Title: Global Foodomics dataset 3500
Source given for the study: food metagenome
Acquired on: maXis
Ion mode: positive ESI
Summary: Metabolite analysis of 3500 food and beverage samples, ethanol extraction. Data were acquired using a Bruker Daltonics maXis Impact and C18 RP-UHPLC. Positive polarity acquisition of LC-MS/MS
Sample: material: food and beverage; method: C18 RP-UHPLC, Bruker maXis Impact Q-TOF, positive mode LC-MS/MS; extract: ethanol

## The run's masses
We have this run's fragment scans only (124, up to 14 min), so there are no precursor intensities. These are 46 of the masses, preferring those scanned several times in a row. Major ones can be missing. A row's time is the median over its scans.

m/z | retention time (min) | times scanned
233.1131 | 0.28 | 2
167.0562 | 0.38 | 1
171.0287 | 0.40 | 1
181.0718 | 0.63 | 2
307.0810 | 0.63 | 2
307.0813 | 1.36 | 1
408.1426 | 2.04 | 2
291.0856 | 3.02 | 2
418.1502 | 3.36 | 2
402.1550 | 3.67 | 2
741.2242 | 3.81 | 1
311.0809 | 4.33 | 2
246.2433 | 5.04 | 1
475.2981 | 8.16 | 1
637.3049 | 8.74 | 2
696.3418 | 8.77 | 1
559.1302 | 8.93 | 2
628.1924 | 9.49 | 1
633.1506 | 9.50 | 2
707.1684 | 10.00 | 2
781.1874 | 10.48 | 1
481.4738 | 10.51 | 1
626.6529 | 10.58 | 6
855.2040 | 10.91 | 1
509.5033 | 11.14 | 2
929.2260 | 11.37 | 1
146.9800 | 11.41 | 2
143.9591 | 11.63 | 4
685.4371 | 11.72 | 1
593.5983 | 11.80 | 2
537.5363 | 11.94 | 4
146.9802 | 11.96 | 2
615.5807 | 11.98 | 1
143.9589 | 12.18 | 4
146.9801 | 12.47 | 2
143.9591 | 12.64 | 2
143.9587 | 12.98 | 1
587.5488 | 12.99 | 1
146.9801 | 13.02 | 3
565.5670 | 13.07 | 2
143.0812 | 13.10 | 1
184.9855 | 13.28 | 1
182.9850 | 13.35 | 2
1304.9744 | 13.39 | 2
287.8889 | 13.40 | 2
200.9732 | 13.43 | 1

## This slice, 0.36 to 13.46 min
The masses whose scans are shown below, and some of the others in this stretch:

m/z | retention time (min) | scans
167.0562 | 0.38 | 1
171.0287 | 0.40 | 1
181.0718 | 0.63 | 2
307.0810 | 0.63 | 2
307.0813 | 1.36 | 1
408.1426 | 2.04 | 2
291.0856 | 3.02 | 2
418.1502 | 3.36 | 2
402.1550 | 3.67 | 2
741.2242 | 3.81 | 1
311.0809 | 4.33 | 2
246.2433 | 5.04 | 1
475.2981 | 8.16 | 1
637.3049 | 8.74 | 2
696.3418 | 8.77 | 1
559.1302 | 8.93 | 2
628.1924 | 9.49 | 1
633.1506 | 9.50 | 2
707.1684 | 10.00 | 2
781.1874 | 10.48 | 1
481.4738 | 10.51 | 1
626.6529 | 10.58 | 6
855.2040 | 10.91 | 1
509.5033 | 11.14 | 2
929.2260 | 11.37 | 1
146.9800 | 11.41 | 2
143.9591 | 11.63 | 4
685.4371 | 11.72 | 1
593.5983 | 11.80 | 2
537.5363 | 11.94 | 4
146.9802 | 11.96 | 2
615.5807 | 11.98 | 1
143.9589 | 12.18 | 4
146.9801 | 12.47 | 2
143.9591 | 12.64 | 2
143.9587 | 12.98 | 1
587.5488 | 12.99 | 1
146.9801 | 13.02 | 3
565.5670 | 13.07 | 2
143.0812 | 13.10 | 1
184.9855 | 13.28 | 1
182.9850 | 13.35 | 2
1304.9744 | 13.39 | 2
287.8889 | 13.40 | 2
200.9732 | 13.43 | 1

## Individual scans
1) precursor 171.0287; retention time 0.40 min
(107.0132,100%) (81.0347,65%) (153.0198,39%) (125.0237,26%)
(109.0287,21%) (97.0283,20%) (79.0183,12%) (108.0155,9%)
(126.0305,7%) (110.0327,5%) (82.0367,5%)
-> [M+H]+ of C7H6O5; best candidate, uncertain: Gallic acid, O=C(O)c1cc(O)c(O)c(O)c1. Class: Benzene and substituted derivatives.
Chance of each structure for C7H6O5 [M+H]+:
  0.63 Gallic acid, O=C(O)c1cc(O)c(O)c(O)c1
  0.06 7-oxabicyclo[4.2.0]octa-1(6),2,4-triene-4,5,8,8-tetrol, Oc1ccc2c(c1O)OC2(O)O
  0.31 other
Assigned peaks:
  79.0183 C5H3O+ (C2H4O4 lost)
  97.0283 C5H5O2+ (C2H2O3 lost)
  109.0287 C6H5O2+ (CH2O3 lost)
  125.0237 C6H5O3+ (CH2O2 lost)

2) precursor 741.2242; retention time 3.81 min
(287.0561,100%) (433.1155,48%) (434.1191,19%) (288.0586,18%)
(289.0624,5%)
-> C33H41O19+; most likely C33H40O19 as [M+H]+. No structure assigned. Class: Flavonoids.
Chance of each structure for C33H40O19 [M+H]+:
  0.13 CC1OC(Oc2cc(O)c3c(=O)c(OC4OC(C)C(O)C(O)C4OC4OC(CO)C(O)C(O)C4O)c(-c4ccc(O)cc4)oc3c2)C(O)C(O)C1O
  0.13 CC1OC(Oc2cc(O)c3c(=O)c(OC4OC(C)C(OC5OC(CO)C(O)C(O)C5O)C(O)C4O)c(-c4ccc(O)cc4)oc3c2)C(O)C(O)C1O
  0.08 Kaempferol-3-Glucoside-2''-Rhamnoside-7-Rhamnoside, CC1OC(Oc2cc(O)c3c(=O)c(OC4OC(CO)C(O)C(O)C4OC4OC(C)C(O)C(O)C4O)c(-c4ccc(O)cc4)oc3c2)C(O)C(O)C1O
  0.08 CC1OC(Oc2c(-c3ccc(O)cc3)oc3cc(OC4OC(CO)C(O)C(O)C4OC4OC(C)C(O)C(O)C4O)cc(O)c3c2=O)C(O)C(O)C1O
  0.58 other
Assigned peaks:
  287.0561 C15H11O6+
  433.1155 C14H25O15+

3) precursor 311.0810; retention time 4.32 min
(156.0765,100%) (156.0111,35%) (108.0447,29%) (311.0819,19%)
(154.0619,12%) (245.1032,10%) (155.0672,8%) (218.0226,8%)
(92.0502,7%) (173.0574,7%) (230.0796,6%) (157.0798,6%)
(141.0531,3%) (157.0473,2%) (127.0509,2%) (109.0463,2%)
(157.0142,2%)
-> Likely Sulfadimethoxine, COc1cc(NS(=O)(=O)c2ccc(N)cc2)nc(OC)n1 (C12H14N4O4S, [M+H]+). Class: Benzene and substituted derivatives.
Chance of each structure for C12H14N4O4S [M+H]+:
  0.79 Sulfadimethoxine, COc1cc(NS(=O)(=O)c2ccc(N)cc2)nc(OC)n1
  0.09 sulphamoprine, COc1cc(OC)nc(NS(=O)(=O)c2ccc(N)cc2)n1
  0.05 Sulfadoxine, COc1ncnc(NS(=O)(=O)c2ccc(N)cc2)c1OC
  0.07 other
Assigned peaks:
  92.0502 C6H6N+ (*c1ccc(N)cc1)
  108.0447 C6H6NO+
  154.0619 C8H10O3+•
  156.0111 C6H6NO2S+ (*S(=O)(=O)c1ccc(N)cc1)
  156.0765 C6H10N3O2+ (*Nc1cc(OC)nc(OC)n1)
  218.0226 C6H8N3O4S+ (*S(=O)(=O)Nc1cc(OC)nc(OC)n1)
  245.1032 C12H13N4O2+ (H2O2S lost)
  311.0819 precursor

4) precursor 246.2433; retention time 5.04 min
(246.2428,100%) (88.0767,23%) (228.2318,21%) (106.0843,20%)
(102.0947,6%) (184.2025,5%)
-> The ion is C14H32NO2+. A better scan would help confirm this.

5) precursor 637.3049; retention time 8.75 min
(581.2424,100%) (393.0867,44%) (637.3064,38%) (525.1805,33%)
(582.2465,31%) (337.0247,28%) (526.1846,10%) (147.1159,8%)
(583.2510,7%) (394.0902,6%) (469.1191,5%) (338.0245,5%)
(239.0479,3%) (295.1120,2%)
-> Tentative composition C33H51O8P2+.
Assigned peaks:
  147.1159 C11H15+
  393.0867 C15H23O8P2+
  469.1191 C21H27O8P2+
  525.1805 C25H35O8P2+
  581.2424 C29H43O8P2+ (C4H8 lost)
  637.3064 precursor

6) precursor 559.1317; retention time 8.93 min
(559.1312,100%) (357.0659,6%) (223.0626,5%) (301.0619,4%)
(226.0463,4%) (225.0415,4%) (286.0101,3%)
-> Reads as siloxane background ion. A better scan would help confirm this.

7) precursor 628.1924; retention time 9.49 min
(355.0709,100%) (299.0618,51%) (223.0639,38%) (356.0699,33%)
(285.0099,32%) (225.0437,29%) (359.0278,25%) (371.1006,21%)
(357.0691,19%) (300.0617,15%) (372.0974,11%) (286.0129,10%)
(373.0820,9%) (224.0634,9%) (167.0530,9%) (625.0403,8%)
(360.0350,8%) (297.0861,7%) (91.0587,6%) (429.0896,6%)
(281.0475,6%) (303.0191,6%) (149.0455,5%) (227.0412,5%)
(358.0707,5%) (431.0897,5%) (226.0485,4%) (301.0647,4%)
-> Reads as siloxane background ion.

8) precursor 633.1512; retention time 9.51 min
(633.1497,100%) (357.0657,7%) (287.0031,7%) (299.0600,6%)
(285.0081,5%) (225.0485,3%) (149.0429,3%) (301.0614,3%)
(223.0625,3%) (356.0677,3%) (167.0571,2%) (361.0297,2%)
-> Reads as siloxane background ion. A better scan would help confirm this.

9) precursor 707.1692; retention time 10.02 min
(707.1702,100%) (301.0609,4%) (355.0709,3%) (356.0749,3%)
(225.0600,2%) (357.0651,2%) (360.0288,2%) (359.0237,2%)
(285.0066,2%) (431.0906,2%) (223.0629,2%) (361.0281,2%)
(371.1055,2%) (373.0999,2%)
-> Reads as siloxane background ion. A better scan would help confirm this.

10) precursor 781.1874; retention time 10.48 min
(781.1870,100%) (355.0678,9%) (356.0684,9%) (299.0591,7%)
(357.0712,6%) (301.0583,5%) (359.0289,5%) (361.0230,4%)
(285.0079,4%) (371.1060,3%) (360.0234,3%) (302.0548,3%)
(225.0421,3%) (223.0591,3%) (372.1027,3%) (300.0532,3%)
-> Reads as siloxane background ion.

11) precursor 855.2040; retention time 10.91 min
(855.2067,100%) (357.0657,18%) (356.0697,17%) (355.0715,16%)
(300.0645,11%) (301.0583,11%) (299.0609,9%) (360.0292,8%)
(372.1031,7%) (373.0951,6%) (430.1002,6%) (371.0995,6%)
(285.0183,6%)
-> Reads as siloxane background ion.

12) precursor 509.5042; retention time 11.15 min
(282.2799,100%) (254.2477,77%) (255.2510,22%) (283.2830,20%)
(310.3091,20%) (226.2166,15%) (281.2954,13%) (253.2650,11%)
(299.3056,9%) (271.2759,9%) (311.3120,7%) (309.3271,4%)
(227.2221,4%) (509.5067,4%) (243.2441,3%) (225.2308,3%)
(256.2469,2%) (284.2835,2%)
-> [M+H]+ of C32H64N2O2; a weak lead is N-[2-(tetradecanoylamino)ethyl]hexadecanamide, CCCCCCCCCCCCCCCC(=O)NCCNC(=O)CCCCCCCCCCCCC or something close to it. Class: Fatty Acyls.
Assigned peaks:
  226.2166 C14H28NO+
  253.2650 C16H33N2+
  254.2477 C16H32NO+
  281.2954 C18H37N2+
  282.2799 C18H36NO+
  299.3056 C18H39N2O+
  309.3271 C20H41N2+
  310.3091 C20H40NO+
  509.5067 precursor

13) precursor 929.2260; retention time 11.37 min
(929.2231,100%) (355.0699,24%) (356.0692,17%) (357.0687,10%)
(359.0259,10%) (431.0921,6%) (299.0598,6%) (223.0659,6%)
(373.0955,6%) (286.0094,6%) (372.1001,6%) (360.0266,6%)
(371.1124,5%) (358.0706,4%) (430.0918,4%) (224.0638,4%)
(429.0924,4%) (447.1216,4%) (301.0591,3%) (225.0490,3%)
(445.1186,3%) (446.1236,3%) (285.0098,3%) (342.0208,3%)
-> Reads as siloxane background ion.

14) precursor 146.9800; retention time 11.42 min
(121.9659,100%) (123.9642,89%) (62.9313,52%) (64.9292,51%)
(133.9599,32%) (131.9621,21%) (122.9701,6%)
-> Reads as inorganic or metal-containing ion.

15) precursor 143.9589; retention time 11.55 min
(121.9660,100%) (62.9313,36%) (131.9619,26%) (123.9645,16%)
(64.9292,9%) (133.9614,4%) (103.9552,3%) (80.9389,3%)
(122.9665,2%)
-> Reads as inorganic or metal-containing ion.

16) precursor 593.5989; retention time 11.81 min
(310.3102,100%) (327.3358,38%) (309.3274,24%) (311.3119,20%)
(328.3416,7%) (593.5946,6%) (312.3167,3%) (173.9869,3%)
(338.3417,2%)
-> [M+H]+ of C38H76N2O2; probably CCCCCCCCCCCCCCCCCC(=O)NCCNC(=O)CCCCCCCCCCCCCCCCC or a near isomer.
Assigned peaks:
  309.3274 C20H41N2+
  310.3102 C20H40NO+
  327.3358 C20H43N2O+
  593.5946 precursor

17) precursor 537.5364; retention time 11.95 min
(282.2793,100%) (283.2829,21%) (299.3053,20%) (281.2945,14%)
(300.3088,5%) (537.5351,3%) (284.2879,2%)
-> [M+H]+ of C34H68N2O2; a weak lead is N-[2-(hexadecanoylamino)ethyl]hexadecanamide, CCCCCCCCCCCCCCCC(=O)NCCNC(=O)CCCCCCCCCCCCCCC or something close to it. Class: Fatty Acyls.
Assigned peaks:
  281.2945 C18H37N2+
  282.2793 C18H36NO+
  299.3053 C18H39N2O+
  537.5351 precursor

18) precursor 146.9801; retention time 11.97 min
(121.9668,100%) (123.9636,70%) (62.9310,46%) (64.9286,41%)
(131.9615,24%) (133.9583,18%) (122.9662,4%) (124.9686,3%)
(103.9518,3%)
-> Reads as inorganic or metal-containing ion.

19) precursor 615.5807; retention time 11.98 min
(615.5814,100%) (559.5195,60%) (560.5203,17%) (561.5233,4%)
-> Tentative composition C38H76N2NaO2+. A better scan would help confirm this.
Assigned peaks:
  559.5195 C34H68N2NaO2+ (C4H8 lost)
  615.5814 precursor

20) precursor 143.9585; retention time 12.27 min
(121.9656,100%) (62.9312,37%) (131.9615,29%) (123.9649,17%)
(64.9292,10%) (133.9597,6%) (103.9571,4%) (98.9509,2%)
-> Reads as inorganic or metal-containing ion.

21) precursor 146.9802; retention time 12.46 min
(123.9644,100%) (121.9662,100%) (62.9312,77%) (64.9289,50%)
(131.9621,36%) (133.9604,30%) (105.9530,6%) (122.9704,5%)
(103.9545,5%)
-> Reads as inorganic or metal-containing ion.

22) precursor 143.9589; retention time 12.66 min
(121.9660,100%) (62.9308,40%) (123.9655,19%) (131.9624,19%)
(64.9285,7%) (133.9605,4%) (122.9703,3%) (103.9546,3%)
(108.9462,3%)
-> Reads as inorganic or metal-containing ion.

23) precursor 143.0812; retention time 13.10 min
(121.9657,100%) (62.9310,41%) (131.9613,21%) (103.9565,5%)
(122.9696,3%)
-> Tentative composition C6H11N2O2+. Some main peaks are unassigned, so the spectrum may be mixed.

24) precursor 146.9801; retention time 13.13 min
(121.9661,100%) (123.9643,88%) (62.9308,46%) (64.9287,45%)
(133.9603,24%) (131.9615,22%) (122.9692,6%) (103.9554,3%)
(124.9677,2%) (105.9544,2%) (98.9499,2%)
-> Reads as inorganic or metal-containing ion.

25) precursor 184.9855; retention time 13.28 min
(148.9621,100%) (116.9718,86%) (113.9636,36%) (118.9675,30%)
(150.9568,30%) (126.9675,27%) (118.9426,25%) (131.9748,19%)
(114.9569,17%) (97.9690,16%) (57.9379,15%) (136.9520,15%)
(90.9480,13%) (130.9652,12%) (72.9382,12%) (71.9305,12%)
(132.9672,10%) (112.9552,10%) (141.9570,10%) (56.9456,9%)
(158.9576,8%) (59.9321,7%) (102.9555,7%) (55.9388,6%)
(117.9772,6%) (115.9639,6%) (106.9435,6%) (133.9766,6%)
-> Reads as inorganic or metal-containing ion.

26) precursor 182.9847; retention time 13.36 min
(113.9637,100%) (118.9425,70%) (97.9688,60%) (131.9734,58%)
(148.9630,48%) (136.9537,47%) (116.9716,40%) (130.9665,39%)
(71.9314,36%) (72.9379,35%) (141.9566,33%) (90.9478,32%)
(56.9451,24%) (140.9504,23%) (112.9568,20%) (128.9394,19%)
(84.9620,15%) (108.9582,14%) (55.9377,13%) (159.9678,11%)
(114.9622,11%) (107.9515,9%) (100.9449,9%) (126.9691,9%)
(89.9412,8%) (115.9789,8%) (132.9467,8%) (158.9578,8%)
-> Reads as inorganic or metal-containing ion.

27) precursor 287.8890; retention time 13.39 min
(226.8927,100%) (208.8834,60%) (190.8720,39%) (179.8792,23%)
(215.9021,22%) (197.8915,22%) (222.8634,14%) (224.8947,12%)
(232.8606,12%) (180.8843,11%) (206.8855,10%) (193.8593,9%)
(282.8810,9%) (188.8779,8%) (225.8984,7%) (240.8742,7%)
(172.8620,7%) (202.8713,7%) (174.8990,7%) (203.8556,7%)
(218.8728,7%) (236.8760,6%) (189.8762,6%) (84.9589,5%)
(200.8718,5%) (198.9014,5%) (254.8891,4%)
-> Reads as inorganic or metal-containing ion.

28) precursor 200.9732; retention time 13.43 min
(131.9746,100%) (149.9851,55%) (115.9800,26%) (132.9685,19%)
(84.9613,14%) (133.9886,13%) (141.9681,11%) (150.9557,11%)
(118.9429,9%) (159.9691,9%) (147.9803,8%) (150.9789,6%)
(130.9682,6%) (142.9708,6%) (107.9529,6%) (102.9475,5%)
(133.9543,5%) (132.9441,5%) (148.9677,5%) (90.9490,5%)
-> Reads as inorganic or metal-containing ion.

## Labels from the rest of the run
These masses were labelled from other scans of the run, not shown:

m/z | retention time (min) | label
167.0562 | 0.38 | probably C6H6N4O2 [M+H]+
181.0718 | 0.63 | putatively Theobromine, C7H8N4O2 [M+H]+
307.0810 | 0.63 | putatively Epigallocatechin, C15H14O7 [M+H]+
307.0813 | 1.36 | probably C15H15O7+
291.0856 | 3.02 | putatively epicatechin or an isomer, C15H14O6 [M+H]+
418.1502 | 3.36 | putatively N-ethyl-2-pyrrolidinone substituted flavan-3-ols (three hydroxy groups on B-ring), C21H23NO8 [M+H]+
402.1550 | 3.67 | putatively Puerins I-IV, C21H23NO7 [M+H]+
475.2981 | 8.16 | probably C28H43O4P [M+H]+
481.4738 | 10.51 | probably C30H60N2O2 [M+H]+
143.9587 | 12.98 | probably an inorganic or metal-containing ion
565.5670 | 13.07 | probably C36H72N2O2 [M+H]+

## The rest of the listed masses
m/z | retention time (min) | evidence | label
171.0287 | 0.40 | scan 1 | tentatively Gallic acid, C7H6O5 [M+H]+
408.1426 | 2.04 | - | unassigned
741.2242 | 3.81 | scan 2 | probably C33H40O19 [M+H]+
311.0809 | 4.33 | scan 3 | likely Sulfadimethoxine, C12H14N4O4S [M+H]+, often an added standard
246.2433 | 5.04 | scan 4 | probably C14H32NO2+
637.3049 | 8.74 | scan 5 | tentatively C33H51O8P2+
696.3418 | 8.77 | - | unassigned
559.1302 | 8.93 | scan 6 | probably a siloxane background ion
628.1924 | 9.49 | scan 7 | probably a siloxane background ion
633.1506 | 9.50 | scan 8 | probably a siloxane background ion
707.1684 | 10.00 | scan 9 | probably a siloxane background ion
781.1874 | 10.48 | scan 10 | probably a siloxane background ion
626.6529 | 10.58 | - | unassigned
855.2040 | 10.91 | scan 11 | probably a siloxane background ion
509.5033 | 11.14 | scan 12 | tentatively N-[2-(tetradecanoylamino)ethyl]hexadecanamide or an isomer, C32H64N2O2 [M+H]+, usually a lab contaminant
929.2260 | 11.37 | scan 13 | probably a siloxane background ion
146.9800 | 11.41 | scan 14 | probably an inorganic or metal-containing ion
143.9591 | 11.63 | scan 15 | probably an inorganic or metal-containing ion
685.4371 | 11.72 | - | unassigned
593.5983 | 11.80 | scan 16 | likely CCCCCCCCCCCCCCCCCC(=O)NCCNC(=O)CCCCCCCCCCCCCCCCC or an isomer, C38H76N2O2 [M+H]+, usually a lab contaminant
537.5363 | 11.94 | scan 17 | tentatively N-[2-(hexadecanoylamino)ethyl]hexadecanamide or an isomer, C34H68N2O2 [M+H]+, usually a lab contaminant
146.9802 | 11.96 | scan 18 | probably an inorganic or metal-containing ion
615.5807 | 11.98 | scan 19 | tentatively C38H76N2NaO2+
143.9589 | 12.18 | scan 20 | probably an inorganic or metal-containing ion
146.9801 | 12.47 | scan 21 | probably an inorganic or metal-containing ion
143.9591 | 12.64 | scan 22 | probably an inorganic or metal-containing ion
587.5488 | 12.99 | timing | probably [M+Na]+ of the molecule that gives 565.5670 (C36H72N2O2)
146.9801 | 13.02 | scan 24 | probably an inorganic or metal-containing ion
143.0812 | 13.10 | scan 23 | tentatively C6H11N2O2+ (the spectrum may be mixed)
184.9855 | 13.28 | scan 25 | probably an inorganic or metal-containing ion
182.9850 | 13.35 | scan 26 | probably an inorganic or metal-containing ion
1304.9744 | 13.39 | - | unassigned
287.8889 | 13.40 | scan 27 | probably an inorganic or metal-containing ion
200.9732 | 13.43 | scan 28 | probably an inorganic or metal-containing ion

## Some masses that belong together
- At 13.07 min, 2 masses probably come from one molecule, C36H72N2O2: 565.5670 [M+H]+ and 587.5488 [M+Na]+.